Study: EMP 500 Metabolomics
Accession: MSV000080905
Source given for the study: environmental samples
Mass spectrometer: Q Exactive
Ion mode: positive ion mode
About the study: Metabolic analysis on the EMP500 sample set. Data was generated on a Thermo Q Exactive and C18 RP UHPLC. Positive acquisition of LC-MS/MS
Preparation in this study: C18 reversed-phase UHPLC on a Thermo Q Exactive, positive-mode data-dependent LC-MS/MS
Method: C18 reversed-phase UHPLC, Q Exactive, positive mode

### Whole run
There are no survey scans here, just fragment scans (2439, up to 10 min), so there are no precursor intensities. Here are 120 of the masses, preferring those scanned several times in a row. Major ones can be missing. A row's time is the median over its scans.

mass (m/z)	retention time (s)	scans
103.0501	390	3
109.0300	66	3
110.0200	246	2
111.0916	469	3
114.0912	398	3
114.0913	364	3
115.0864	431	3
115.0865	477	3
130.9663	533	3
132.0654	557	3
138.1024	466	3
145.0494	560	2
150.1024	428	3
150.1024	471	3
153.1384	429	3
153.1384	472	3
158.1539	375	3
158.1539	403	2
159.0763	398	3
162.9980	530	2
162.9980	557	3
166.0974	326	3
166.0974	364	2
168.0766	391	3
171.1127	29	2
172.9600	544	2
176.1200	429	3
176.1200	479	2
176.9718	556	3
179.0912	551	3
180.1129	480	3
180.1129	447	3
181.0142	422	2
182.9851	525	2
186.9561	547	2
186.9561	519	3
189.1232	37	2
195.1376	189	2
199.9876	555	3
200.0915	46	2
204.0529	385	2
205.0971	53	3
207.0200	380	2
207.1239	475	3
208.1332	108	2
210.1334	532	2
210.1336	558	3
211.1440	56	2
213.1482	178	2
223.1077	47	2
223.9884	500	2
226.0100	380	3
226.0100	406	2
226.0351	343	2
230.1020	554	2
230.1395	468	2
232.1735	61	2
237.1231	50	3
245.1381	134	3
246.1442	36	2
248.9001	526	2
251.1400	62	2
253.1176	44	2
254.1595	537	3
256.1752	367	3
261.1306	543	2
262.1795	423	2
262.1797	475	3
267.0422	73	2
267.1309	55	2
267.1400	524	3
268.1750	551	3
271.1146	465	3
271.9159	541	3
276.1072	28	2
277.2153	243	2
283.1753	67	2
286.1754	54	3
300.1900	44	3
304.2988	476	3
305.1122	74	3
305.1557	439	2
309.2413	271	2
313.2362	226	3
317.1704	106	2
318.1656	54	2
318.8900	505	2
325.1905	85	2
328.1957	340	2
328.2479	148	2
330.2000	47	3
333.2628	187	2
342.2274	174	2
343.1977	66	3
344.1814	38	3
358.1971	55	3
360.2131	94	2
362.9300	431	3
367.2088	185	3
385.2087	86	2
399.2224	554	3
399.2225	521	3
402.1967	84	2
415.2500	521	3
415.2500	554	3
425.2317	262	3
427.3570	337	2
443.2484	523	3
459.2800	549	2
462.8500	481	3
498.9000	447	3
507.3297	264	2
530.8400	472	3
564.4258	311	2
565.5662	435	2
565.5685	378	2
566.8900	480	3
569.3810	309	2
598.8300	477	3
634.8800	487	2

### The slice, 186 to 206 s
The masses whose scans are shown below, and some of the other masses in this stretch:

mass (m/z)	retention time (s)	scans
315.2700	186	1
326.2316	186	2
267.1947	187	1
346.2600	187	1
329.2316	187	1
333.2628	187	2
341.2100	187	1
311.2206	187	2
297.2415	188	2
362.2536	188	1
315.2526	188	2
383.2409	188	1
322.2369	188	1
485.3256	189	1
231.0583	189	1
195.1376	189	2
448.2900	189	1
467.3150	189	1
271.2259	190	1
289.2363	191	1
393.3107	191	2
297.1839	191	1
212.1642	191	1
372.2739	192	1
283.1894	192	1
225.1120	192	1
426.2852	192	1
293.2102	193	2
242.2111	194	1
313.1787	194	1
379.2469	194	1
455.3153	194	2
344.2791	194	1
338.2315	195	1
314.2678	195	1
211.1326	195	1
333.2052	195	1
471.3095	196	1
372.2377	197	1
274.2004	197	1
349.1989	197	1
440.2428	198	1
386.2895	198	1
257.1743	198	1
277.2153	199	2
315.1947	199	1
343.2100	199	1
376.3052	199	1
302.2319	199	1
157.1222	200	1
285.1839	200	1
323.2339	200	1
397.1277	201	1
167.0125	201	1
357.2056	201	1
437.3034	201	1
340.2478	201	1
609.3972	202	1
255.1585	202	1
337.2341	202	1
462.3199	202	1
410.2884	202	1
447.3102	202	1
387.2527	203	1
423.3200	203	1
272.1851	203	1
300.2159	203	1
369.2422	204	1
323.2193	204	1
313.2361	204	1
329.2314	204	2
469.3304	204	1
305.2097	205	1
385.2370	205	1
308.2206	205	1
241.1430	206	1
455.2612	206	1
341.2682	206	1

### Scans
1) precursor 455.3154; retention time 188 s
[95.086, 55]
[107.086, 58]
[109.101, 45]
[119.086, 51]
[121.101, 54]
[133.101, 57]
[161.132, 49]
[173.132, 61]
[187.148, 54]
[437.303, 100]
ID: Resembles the [M+H-H2O]+ spectrum of Asiatic Acid (CC1CCC2(C(=O)O)CCC3(C)C(=CCC4C5(C)CC(O)C(O)C(C)(CO)C5CCC43C)C2C1C, m/z 471.3469); the precursor differs by -CH4. Ion formula C29H43O4+. The link is tentative.
Fragment ions: 437.303 C29H41O3+ loss of H2O | 187.148 C14H19+ | 173.132 C13H17+ | 161.132 C12H17+ | 133.101 C10H13+ | 121.101 C9H13+ | 119.086 C9H11+ | 109.101 C8H13+ | 107.086 C8H11+ | 95.086 C7H11+

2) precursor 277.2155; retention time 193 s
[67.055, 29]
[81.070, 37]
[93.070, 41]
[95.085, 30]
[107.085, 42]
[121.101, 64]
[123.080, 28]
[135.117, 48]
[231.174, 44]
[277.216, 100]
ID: Ion formula C18H29O2+; adduct and structure open. Confidence 1.00. Likely class: Fatty Acyls.
Fragment ions: 277.216 precursor | 231.174 C16H23O+ loss of C2H6O | 135.117 C10H15+ loss of C8H14O2 | 123.080 C8H11O+ loss of C10H18O | 121.101 C9H13+ loss of C9H16O2 | 107.085 C8H11+ loss of C10H18O2 | 95.085 C7H11+ loss of C11H18O2 | 93.070 C7H9+ loss of C11H20O2 | 81.070 C6H9+ loss of C12H20O2 | 67.055 C5H7+

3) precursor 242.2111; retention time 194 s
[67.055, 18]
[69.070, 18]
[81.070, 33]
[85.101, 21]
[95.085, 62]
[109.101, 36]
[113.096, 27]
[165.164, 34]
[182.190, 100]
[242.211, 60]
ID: C14H28NO2+; most likely C14H27NO2 as [M+H]+. No structure assigned. Confidence 0.82.
Fragment ions: 242.211 precursor | 182.190 C12H24N+ loss of C2H4O2 | 165.164 C12H21+ loss of C2H7NO2 | 113.096 C7H13O+ loss of C7H15NO | 109.101 C8H13+ loss of C6H15NO2 | 95.085 C7H11+ loss of C7H17NO2 | 85.101 C6H13+ loss of C8H15NO2 | 81.070 C6H9+ loss of C8H19NO2 | 69.070 C5H9+ loss of C9H19NO2 | 67.055 C5H7+ loss of C9H21NO2

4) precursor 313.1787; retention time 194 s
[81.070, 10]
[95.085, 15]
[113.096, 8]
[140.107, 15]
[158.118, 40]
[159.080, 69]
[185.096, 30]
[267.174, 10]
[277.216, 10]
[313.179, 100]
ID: Ion formula C20H25O3+; adduct and structure open. Confidence 1.00.
Fragment ions: 313.179 precursor | 267.174 C19H23O+ loss of CH2O2 | 185.096 C13H13O+ loss of C7H12O2 | 159.080 C11H11O+ loss of C9H14O2 | 113.096 C7H13O+ | 95.085 C7H11+ | 81.070 C6H9+
Possible structures for C20H24O3 [M+H]+ (probability): Cc1c2c(cc3occc13)C1(C)CCCC(C)(C(=O)O)C1CC2 0.10 | not listed 0.90

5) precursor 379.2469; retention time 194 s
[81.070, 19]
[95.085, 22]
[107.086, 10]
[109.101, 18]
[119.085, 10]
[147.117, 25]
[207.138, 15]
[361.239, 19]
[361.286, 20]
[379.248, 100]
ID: Fragments with one fitting formula: 147.117 C11H15+, 119.085 C9H11+, 109.101 C8H13+, 107.086 C8H11+, 95.085 C7H11+, 81.070 C6H9+.

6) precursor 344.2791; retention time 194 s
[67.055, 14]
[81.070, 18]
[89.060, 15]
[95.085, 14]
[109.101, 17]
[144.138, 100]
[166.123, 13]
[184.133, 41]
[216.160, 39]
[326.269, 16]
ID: Ion formula C19H38NO4+; adduct and structure open. Confidence 0.92.
Fragment ions: 326.269 C19H36NO3+ loss of H2O | 216.160 C11H22NO3+ loss of C8H16O | 184.133 C10H18NO2+ loss of C9H20O2 | 166.123 C10H16NO+ | 144.138 C8H18NO+ | 109.101 C8H13+ | 95.085 C7H11+ | 81.070 C6H9+ | 67.055 C5H7+

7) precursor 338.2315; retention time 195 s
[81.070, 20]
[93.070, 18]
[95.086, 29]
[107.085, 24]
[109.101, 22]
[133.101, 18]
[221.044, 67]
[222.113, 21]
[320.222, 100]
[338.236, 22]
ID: Ion formula C19H32NO4+; adduct and structure open. Confidence 0.98.
Fragment ions: 338.236 precursor | 320.222 C19H30NO3+ loss of H2O | 222.113 C12H16NO3+ loss of C7H16O | 133.101 C10H13+ | 109.101 C8H13+ | 107.085 C8H11+ | 95.086 C7H11+ | 93.070 C7H9+ | 81.070 C6H9+

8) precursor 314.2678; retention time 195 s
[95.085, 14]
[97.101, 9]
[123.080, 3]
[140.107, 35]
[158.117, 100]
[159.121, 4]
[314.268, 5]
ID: Ion formula C18H36NO3+; adduct and structure open. Confidence 1.00.
Fragment ions: 314.268 precursor | 158.117 C8H16NO2+ loss of C10H20O | 140.107 C8H14NO+ loss of C10H22O2 | 97.101 C7H13+ | 95.085 C7H11+

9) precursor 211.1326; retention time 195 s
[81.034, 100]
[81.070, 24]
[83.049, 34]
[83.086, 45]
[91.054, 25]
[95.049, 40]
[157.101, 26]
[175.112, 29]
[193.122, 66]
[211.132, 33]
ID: Ion formula C12H19O3+; adduct and structure open. Confidence 1.00.
Fragment ions: 211.132 precursor | 193.122 C12H17O2+ loss of H2O | 175.112 C12H15O+ loss of 2 H2O | 157.101 C12H13+ loss of 3 H2O | 95.049 C6H7O+ loss of C6H12O2 | 91.054 C7H7+ loss of C5H12O3 | 83.086 C6H11+ loss of C6H8O3 | 83.049 C5H7O+ loss of C7H12O2 | 81.070 C6H9+ loss of C6H10O3 | 81.034 C5H5O+ loss of C7H14O2

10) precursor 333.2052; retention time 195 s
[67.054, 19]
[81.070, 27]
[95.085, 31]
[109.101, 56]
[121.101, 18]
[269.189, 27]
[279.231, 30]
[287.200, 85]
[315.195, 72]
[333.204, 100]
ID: Ion formula C20H29O4+; adduct and structure open. Confidence 1.00.
Fragment ions: 333.204 precursor | 315.195 C20H27O3+ loss of H2O | 287.200 C19H27O2+ loss of CH2O2 | 269.189 C19H25O+ loss of CH2O2 + H2O | 121.101 C9H13+ | 109.101 C8H13+ | 95.085 C7H11+ | 81.070 C6H9+ | 67.054 C5H7+

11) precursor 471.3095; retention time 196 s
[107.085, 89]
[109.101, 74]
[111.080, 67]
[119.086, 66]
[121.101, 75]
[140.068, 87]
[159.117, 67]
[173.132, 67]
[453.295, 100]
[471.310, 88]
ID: Ion formula probably C29H43O5+. Confidence 0.70.
Fragment ions: 471.310 precursor | 173.132 C13H17+ | 159.117 C12H15+ | 121.101 C9H13+ | 119.086 C9H11+ | 111.080 C7H11O+ | 109.101 C8H13+ | 107.085 C8H11+

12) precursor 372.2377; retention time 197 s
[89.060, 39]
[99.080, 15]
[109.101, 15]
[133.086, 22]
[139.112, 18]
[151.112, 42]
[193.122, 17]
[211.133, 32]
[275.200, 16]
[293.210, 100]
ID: C19H34NO6+; most likely C19H30O6 as [M+NH4]+. No structure assigned. A better scan would help confirm this. Confidence 0.72.
Fragment ions: 293.210 C18H29O3+ loss of CH5NO3 | 275.200 C18H27O2+ | 211.133 C12H19O3+ loss of C7H15NO3 | 193.122 C12H17O2+ loss of C7H17NO4 | 151.112 C10H15O+ | 139.112 C9H15O+ | 133.086 C6H13O3+ | 109.101 C8H13+ | 99.080 C6H11O+ | 89.060 C4H9O2+

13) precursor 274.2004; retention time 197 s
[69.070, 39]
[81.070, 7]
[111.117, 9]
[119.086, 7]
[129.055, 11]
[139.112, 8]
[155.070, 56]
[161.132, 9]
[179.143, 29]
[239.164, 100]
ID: C14H28NO4+; most likely C14H24O4 as [M+NH4]+. No structure assigned. Confidence 0.98.
Fragment ions: 239.164 C14H23O3+ loss of H2O + NH3 | 179.143 C12H19O+ | 161.132 C12H17+ | 139.112 C9H15O+ loss of C5H13NO3 | 129.055 C6H9O3+ loss of C8H19NO | 119.086 C9H11+ | 111.117 C8H15+ loss of C6H13NO4 | 81.070 C6H9+ loss of C8H19NO4 | 69.070 C5H9+

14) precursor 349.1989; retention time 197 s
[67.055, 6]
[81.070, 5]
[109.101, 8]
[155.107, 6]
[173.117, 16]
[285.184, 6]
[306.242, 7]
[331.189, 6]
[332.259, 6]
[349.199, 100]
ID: Ion formula C20H29O5+; adduct and structure open. A better scan would help confirm this. Confidence 0.93.
Fragment ions: 349.199 precursor | 331.189 C20H27O4+ loss of H2O | 285.184 C19H25O2+ loss of CH2O2 + H2O | 173.117 C9H17O3+ loss of C11H12O2 | 155.107 C9H15O2+ loss of C11H14O3 | 109.101 C8H13+ | 81.070 C6H9+ | 67.055 C5H7+

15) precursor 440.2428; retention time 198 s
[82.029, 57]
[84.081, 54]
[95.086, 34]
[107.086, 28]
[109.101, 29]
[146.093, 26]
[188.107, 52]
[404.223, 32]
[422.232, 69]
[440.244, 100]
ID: Ion formula probably C26H34NO5+. Confidence 0.78.
Fragment ions: 440.244 precursor | 422.232 C26H32NO4+ loss of H2O | 404.223 C26H30NO3+ loss of 2 H2O | 188.107 C12H14NO+ | 109.101 C8H13+ | 107.086 C8H11+ | 95.086 C7H11+ | 84.081 C5H10N+ | 82.029 C4H4NO+

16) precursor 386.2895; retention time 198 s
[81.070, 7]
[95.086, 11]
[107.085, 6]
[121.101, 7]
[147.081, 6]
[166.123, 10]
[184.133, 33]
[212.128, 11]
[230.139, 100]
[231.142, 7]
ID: Ion formula probably C21H40NO5+. Confidence 0.65.
Fragment ions: 230.139 C11H20NO4+ loss of C10H20O | 212.128 C11H18NO3+ loss of C10H22O2 | 184.133 C10H18NO2+ | 166.123 C10H16NO+ | 147.081 C10H11O+ | 121.101 C9H13+ | 107.085 C8H11+ | 95.086 C7H11+ | 81.070 C6H9+

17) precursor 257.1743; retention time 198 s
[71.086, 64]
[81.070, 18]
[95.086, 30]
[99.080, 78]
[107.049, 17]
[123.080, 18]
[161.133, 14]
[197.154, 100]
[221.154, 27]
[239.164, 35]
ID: Ion formula C14H25O4+; adduct and structure open. Confidence 0.99.
Fragment ions: 239.164 C14H23O3+ loss of H2O | 221.154 C14H21O2+ loss of 2 H2O | 197.154 C12H21O2+ loss of C2H4O2 | 161.133 C12H17+ | 123.080 C8H11O+ loss of C6H14O3 | 107.049 C7H7O+ | 99.080 C6H11O+ loss of C8H14O3 | 95.086 C7H11+ loss of C7H14O4 | 81.070 C6H9+ loss of C8H16O4 | 71.086 C5H11+ loss of C9H14O4

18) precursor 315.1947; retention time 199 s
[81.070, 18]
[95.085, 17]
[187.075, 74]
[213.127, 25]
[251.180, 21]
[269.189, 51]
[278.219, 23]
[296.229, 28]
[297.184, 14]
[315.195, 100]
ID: Ion formula C20H27O3+; adduct and structure open. Confidence 0.98.
Fragment ions: 315.195 precursor | 297.184 C20H25O2+ loss of H2O | 269.189 C19H25O+ loss of CH2O2 | 251.180 C19H23+ loss of CH2O2 + H2O | 213.127 C15H17O+ loss of C5H10O2 | 187.075 C12H11O2+ loss of C8H16O | 95.085 C7H11+ | 81.070 C6H9+
Possible structures for C20H28O4 [M+H-H2O]+ (probability): CC(C)(O)c1ccc2c(c1)C(O)CC1C(C)(C(=O)O)CCCC21C 0.07 | CC(C)c1ccc2c(c1)C(OO)CC1C(C)(C(=O)O)CCCC21C 0.06 | C=C1C(=O)C23CCC4C(C)(C(=O)O)CCCC4(C)C2CCC1(O)C3 0.04 | not listed 0.83

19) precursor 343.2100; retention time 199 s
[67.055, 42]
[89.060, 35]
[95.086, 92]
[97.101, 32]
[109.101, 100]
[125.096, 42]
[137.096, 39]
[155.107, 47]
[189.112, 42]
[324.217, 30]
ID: Fragments with one fitting formula: 155.107 C9H15O2+, 109.101 C8H13+, 97.101 C7H13+, 95.086 C7H11+, 89.060 C4H9O2+, 67.055 C5H7+. Possible markers: 89.060 (polyethylene glycol unit).

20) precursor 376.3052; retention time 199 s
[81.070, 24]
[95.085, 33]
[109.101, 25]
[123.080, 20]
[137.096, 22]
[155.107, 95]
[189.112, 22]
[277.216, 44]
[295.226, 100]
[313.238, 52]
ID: Ion formula probably C20H42NO5+. Confidence 0.90.
Fragment ions: 313.238 C18H33O4+ | 295.226 C18H31O3+ | 277.216 C18H29O2+ | 189.112 C9H17O4+ loss of C11H25NO | 155.107 C9H15O2+ | 137.096 C9H13O+ | 123.080 C8H11O+ | 109.101 C8H13+ | 95.085 C7H11+ | 81.070 C6H9+
Possible structures for C20H38O5 [M+NH4]+ (probability): 13,14-dihydro Prostaglandin F1-alpha, CCCCCC(O)CCC1C(O)CC(O)C1CCCCCCC(=O)O 0.21 | CCCCCC(O)CCC1C(CCCCCCC(=O)O)CC(O)C1O 0.05 | not listed 0.74

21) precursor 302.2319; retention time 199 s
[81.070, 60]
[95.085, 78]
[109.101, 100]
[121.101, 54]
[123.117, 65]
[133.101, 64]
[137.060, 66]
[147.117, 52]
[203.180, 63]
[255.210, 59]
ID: Ion formula probably C16H32NO4+. Confidence 0.82.
Fragment ions: 203.180 C15H23+ | 147.117 C11H15+ | 137.060 C8H9O2+ | 133.101 C10H13+ | 123.117 C9H15+ loss of C7H17NO4 | 121.101 C9H13+ | 109.101 C8H13+ loss of C8H19NO4 | 95.085 C7H11+ | 81.070 C6H9+

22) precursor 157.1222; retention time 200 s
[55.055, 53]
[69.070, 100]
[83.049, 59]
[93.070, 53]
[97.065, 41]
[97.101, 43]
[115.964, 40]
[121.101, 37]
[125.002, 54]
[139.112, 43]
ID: C9H17O2+; most likely C9H16O2 as [M+H]+. No structure assigned. Confidence 0.71.
Fragment ions: 139.112 C9H15O+ loss of H2O | 121.101 C9H13+ loss of 2 H2O | 97.101 C7H13+ loss of C2H4O2 | 97.065 C6H9O+ loss of C3H8O | 93.070 C7H9+ | 83.049 C5H7O+ loss of C4H10O | 69.070 C5H9+ loss of C4H8O2 | 55.055 C4H7+ loss of C5H10O2
Possible structures for C9H16O2 [M+H]+ (probability): Delta-nonalactone, CCCCC1CCCC(=O)O1 0.10 | not listed 0.90

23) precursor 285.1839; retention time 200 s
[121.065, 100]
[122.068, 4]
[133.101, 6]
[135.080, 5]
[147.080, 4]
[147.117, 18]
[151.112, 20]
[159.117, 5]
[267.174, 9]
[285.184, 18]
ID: Androsta-1,4-Dien-3,17-Dione, C19H24O2, [M+H]+, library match (level 2). SMILES C1CC2C(CCC3=CC(=O)C=CC32C)C2CCC(=O)C12C. (Lipids and lipid-like molecules / Steroids and steroid derivatives).
Fragment ions: 285.184 precursor | 267.174 C19H23O+ loss of H2O | 159.117 C12H15+ loss of C7H10O2 | 151.112 C10H15O+ loss of C9H10O | 147.117 C11H15+ loss of C8H10O2 | 147.080 C10H11O+ loss of C9H14O | 135.080 C9H11O+ loss of C10H14O | 133.101 C10H13+ loss of C9H12O2 | 121.065 C8H9O+ loss of C11H16O

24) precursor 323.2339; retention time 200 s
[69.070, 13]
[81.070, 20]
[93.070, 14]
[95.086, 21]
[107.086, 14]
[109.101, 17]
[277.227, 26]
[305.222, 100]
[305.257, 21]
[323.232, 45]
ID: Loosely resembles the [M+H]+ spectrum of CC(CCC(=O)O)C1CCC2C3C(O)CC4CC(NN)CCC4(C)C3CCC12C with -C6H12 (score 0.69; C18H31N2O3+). Tentative formulas, best first: C18H31N2O3+ 0.76; C21H32NaO+ 0.14. Top candidate: [M+H]+ of C18H30N2O3. If C18H31N2O3+: fragments: 305.222 C18H29N2O2+, 277.227 C17H29N2O+, 109.101 C8H13+, 107.086 C8H11+, 95.086 C7H11+, 93.070 C7H9+, 81.070 C6H9+, 69.070 C5H9+.

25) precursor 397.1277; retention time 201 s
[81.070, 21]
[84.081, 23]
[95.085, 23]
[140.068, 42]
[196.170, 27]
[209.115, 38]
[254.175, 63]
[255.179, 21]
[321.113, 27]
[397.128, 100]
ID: Fragments with one fitting formula: 95.085 C7H11+, 84.081 C5H10N+, 81.070 C6H9+. Possible markers: 84.081 (lysine or pipecolate immonium).

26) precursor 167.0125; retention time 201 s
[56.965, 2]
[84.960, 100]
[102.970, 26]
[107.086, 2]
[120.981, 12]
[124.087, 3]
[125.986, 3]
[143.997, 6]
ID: Likely inorganic or metal-containing ion. Confidence 0.80.

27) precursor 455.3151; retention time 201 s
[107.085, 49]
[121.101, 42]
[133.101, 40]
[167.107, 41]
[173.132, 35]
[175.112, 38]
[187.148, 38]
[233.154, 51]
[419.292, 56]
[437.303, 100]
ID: Ion formula C29H43O4+; adduct and structure open. Confidence 0.99.
Fragment ions: 437.303 C29H41O3+ loss of H2O | 419.292 C29H39O2+ loss of 2 H2O | 233.154 C15H21O2+ | 187.148 C14H19+ | 175.112 C12H15O+ | 173.132 C13H17+ | 167.107 C10H15O2+ | 133.101 C10H13+ | 121.101 C9H13+ | 107.085 C8H11+

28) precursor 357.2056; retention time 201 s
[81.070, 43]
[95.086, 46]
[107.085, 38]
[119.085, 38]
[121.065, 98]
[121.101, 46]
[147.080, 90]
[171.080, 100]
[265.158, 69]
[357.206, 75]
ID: Ion formula C22H29O4+; adduct and structure open. Confidence 1.00. Likely class: Steroids and steroid derivatives.
Fragment ions: 357.206 precursor | 265.158 C19H21O+ loss of C3H8O3 | 171.080 C12H11O+ loss of C10H18O3 | 147.080 C10H11O+ | 121.101 C9H13+ | 121.065 C8H9O+ | 119.085 C9H11+ | 107.085 C8H11+ | 95.086 C7H11+ | 81.070 C6H9+

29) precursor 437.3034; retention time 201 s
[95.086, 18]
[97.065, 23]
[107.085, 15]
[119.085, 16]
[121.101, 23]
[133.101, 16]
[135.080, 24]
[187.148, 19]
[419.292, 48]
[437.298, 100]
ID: Tentative formulas, best first: C21H45N2O5S+ 0.34. Precursor loses H2O to 419.292. Fragments with one fitting formula: 133.101 C10H13+, 121.101 C9H13+, 119.085 C9H11+, 107.085 C8H11+, 95.086 C7H11+.

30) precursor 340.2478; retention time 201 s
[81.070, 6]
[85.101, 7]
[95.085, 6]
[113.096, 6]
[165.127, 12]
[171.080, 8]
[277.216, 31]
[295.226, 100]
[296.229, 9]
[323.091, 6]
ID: Ion formula C19H34NO4+; adduct and structure open. Confidence 0.99.
Fragment ions: 295.226 C18H31O3+ loss of CH3NO | 277.216 C18H29O2+ loss of CH5NO2 | 171.080 C12H11O+ | 165.127 C11H17O+ loss of C8H17NO3 | 113.096 C7H13O+ | 95.085 C7H11+ | 85.101 C6H13+ | 81.070 C6H9+

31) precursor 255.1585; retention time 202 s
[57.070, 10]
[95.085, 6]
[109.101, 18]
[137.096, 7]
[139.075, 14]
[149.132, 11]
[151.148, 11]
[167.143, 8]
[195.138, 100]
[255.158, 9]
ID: Ion formula C14H23O4+; adduct and structure open. Confidence 0.99.
Fragment ions: 255.158 precursor | 195.138 C12H19O2+ loss of C2H4O2 | 167.143 C11H19O+ loss of C3H4O3 | 151.148 C11H19+ loss of C3H4O4 | 149.132 C11H17+ loss of C3H6O4 | 139.075 C8H11O2+ loss of C6H12O2 | 137.096 C9H13O+ loss of C5H10O3 | 109.101 C8H13+ loss of C6H10O4 | 95.085 C7H11+ loss of C7H12O4 | 57.070 C4H9+ loss of C10H14O4

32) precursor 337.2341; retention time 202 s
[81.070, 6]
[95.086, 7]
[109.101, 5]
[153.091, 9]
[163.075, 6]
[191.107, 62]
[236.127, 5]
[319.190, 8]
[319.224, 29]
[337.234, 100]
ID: Ion formula C18H34NaO4+; adduct and structure open. A better scan would help confirm this.

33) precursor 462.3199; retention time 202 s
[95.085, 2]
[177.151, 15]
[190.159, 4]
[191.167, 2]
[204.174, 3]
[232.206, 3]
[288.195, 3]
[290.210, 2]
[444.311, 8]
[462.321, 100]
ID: Ion formula probably C27H44NO5+. Confidence 0.83.
Fragment ions: 462.321 precursor | 444.311 C27H42NO4+ loss of H2O | 290.210 C18H28NO2+ loss of C9H16O3 | 288.195 C18H26NO2+ loss of C9H18O3 | 232.206 C16H26N+ | 204.174 C14H22N+ | 191.167 C13H21N+• | 190.159 C13H20N+ | 177.151 C12H19N+• | 95.085 C7H11+

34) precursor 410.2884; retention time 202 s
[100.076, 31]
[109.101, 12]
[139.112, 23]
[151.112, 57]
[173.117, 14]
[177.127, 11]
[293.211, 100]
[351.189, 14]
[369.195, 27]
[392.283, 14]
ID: C23H40NO5+; most likely C23H39NO5 as [M+H]+. No structure assigned. Confidence 0.84.
Fragment ions: 293.211 C18H29O3+ loss of C5H11NO2 | 177.127 C12H17O+ | 173.117 C9H17O3+ | 151.112 C10H15O+ | 139.112 C9H15O+ | 109.101 C8H13+ | 100.076 C5H10NO+

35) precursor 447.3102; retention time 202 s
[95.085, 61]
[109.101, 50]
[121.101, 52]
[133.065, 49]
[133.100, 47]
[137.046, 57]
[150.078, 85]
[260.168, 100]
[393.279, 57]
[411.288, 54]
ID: Precursor loses 3 H2O to 393.279. Fragments with one fitting formula: 133.100 C10H13+, 121.101 C9H13+, 109.101 C8H13+, 95.085 C7H11+.

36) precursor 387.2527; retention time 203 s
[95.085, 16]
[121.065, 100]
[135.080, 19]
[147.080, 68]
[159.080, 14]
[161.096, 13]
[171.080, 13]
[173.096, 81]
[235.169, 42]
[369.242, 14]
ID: Ion formula C24H35O4+; adduct and structure open. Confidence 1.00. Likely class: Steroids and steroid derivatives.
Fragment ions: 369.242 C24H33O3+ loss of H2O | 235.169 C15H23O2+ loss of C9H12O2 | 173.096 C12H13O+ | 171.080 C12H11O+ | 161.096 C11H13O+ | 159.080 C11H11O+ | 147.080 C10H11O+ | 135.080 C9H11O+ | 121.065 C8H9O+ | 95.085 C7H11+

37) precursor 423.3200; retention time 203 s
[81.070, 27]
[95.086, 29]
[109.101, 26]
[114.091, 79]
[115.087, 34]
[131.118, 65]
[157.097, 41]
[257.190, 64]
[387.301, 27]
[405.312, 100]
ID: C24H43N2O4+; most likely C24H42N2O4 as [M+H]+. No structure assigned. Confidence 0.87.
Fragment ions: 405.312 C24H41N2O3+ loss of H2O | 387.301 C24H39N2O2+ loss of 2 H2O | 157.097 C7H13N2O2+ | 131.118 C6H15N2O+ | 115.087 C5H11N2O+ | 114.091 C6H12NO+ | 109.101 C8H13+ | 95.086 C7H11+ | 81.070 C6H9+

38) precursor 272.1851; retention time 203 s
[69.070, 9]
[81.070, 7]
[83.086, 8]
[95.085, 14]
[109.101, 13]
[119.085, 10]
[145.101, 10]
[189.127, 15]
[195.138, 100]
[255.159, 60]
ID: Ion formula C14H26NO4+; adduct and structure open. Confidence 0.99.
Fragment ions: 255.159 C14H23O4+ loss of NH3 | 195.138 C12H19O2+ loss of C2H7NO2 | 189.127 C13H17O+ | 145.101 C11H13+ | 119.085 C9H11+ | 109.101 C8H13+ loss of C6H13NO4 | 95.085 C7H11+ loss of C7H15NO4 | 83.086 C6H11+ loss of C8H15NO4 | 81.070 C6H9+ loss of C8H17NO4 | 69.070 C5H9+

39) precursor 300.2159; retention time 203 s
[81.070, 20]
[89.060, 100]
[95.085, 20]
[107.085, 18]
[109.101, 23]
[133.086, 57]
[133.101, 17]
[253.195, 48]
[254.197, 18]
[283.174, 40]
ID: C16H30NO4+; most likely C16H26O4 as [M+NH4]+. No structure assigned. Confidence 0.76.
Fragment ions: 133.101 C10H13+ | 109.101 C8H13+ loss of C8H17NO4 | 107.085 C8H11+ loss of C8H19NO4 | 95.085 C7H11+ | 81.070 C6H9+

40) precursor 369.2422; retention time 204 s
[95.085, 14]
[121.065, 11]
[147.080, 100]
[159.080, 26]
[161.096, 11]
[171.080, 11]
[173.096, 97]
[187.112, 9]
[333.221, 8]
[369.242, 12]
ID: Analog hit: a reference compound | CC(CCCO)C1CCC2C3C(O)CC4=CC(=O)C=CC4(C)C3CCC12C | [M+H-H2O]+ | delta +13.9793 | +O -H2. That gives C24H33O3+. Suggests CH2 oxidized to a carbonyl. The scaffold is a hypothesis.
Fragment ions: 369.242 precursor | 187.112 C13H15O+ loss of C11H18O2 | 173.096 C12H13O+ loss of C12H20O2 | 171.080 C12H11O+ loss of C12H22O2 | 161.096 C11H13O+ | 159.080 C11H11O+ | 147.080 C10H11O+ | 121.065 C8H9O+ | 95.085 C7H11+

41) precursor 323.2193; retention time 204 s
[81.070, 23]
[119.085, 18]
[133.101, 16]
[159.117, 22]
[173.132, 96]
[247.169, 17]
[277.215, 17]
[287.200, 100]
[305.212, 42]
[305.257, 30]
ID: Ion formula probably C19H31O4+. Confidence 0.80.
Fragment ions: 305.212 C19H29O3+ loss of H2O | 287.200 C19H27O2+ loss of 2 H2O | 277.215 C18H29O2+ loss of CH2O2 | 247.169 C16H23O2+ loss of C3H8O2 | 173.132 C13H17+ loss of C6H14O4 | 159.117 C12H15+ loss of C7H16O4 | 133.101 C10H13+ loss of C9H18O4 | 119.085 C9H11+ | 81.070 C6H9+

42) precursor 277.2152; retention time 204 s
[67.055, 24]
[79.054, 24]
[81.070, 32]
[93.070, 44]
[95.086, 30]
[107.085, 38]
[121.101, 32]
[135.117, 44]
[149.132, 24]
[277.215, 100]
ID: Ion formula C18H29O2+; adduct and structure open. Confidence 1.00.
Fragment ions: 277.215 precursor | 149.132 C11H17+ loss of C7H12O2 | 135.117 C10H15+ loss of C8H14O2 | 121.101 C9H13+ loss of C9H16O2 | 107.085 C8H11+ loss of C10H18O2 | 95.086 C7H11+ loss of C11H18O2 | 93.070 C7H9+ loss of C11H20O2 | 81.070 C6H9+ loss of C12H20O2 | 79.054 C6H7+ loss of C12H22O2 | 67.055 C5H7+

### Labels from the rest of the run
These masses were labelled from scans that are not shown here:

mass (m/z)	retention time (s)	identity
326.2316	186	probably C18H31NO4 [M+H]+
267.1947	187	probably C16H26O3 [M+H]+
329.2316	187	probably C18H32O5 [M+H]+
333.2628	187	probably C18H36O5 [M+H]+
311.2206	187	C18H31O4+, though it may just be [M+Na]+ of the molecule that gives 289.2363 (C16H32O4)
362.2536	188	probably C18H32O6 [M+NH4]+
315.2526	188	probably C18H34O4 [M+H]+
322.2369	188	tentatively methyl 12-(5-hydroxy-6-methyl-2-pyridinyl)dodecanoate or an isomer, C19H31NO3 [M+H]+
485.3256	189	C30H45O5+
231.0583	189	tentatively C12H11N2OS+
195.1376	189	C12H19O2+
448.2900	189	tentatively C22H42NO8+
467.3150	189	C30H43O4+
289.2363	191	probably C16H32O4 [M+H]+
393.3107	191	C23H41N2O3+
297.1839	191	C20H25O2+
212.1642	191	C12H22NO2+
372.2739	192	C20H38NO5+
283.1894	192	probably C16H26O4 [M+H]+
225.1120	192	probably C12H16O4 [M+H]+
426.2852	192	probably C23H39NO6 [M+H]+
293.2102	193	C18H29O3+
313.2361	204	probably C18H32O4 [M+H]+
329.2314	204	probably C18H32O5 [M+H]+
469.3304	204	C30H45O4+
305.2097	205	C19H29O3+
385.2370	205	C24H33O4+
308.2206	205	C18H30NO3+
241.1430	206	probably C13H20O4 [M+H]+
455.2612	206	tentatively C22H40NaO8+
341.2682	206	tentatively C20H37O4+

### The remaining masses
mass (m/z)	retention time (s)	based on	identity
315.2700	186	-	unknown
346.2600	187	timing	probably [M+NH4]+ of the molecule that gives 329.2316 (C18H32O5)
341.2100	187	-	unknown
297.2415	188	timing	probably [M+H-2H2O]+ of the molecule that gives 333.2628 (C18H36O5)
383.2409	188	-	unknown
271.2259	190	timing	probably [M+H-H2O]+ of the molecule that gives 289.2363 (C16H32O4)
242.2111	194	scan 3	probably C14H27NO2 [M+H]+
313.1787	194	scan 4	C20H25O3+
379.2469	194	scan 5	unknown
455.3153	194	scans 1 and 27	C29H43O4+
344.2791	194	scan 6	C19H38NO4+
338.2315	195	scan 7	C19H32NO4+
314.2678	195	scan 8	C18H36NO3+
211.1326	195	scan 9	C12H19O3+
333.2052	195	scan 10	C20H29O4+
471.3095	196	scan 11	tentatively C29H43O5+
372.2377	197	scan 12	probably C19H30O6 [M+NH4]+
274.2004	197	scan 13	probably C14H24O4 [M+NH4]+
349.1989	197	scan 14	probably C20H29O5+
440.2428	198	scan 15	tentatively C26H34NO5+
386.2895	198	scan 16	tentatively C21H40NO5+
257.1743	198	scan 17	C14H25O4+
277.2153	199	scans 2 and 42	C18H29O2+
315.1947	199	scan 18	C20H27O3+
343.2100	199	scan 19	unknown
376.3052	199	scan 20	tentatively C20H42NO5+
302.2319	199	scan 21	tentatively C16H32NO4+
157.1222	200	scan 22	probably C9H16O2 [M+H]+
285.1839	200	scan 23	putatively Androsta-1,4-Dien-3,17-Dione, C19H24O2 [M+H]+
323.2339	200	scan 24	unknown
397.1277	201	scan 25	unknown
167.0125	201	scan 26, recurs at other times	probably an inorganic or metal-containing ion (perhaps background, or a peak's tail)
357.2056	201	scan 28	C22H29O4+
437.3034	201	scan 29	unknown
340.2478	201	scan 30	C19H34NO4+
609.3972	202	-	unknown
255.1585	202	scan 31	C14H23O4+
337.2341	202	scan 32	probably C18H34NaO4+
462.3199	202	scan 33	tentatively C27H44NO5+
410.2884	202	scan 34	probably C23H39NO5 [M+H]+
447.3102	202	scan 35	unknown
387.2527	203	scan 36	C24H35O4+
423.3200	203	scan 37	probably C24H42N2O4 [M+H]+
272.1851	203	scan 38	C14H26NO4+
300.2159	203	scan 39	probably C16H26O4 [M+NH4]+
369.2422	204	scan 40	C24H33O3+
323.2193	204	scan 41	tentatively C19H31O4+

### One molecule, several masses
- At 187 s, 2 masses probably come from one molecule, C18H32O5: 329.2316 [M+H]+ and 346.2600 [M+NH4]+.
- At 187 s, 2 masses probably come from one molecule, C18H36O5: 333.2628 [M+H]+ and 297.2415 [M+H-2H2O]+.
- At 191 s, 2 masses probably come from one molecule, C16H32O4: 289.2363 [M+H]+ and 271.2259 [M+H-H2O]+.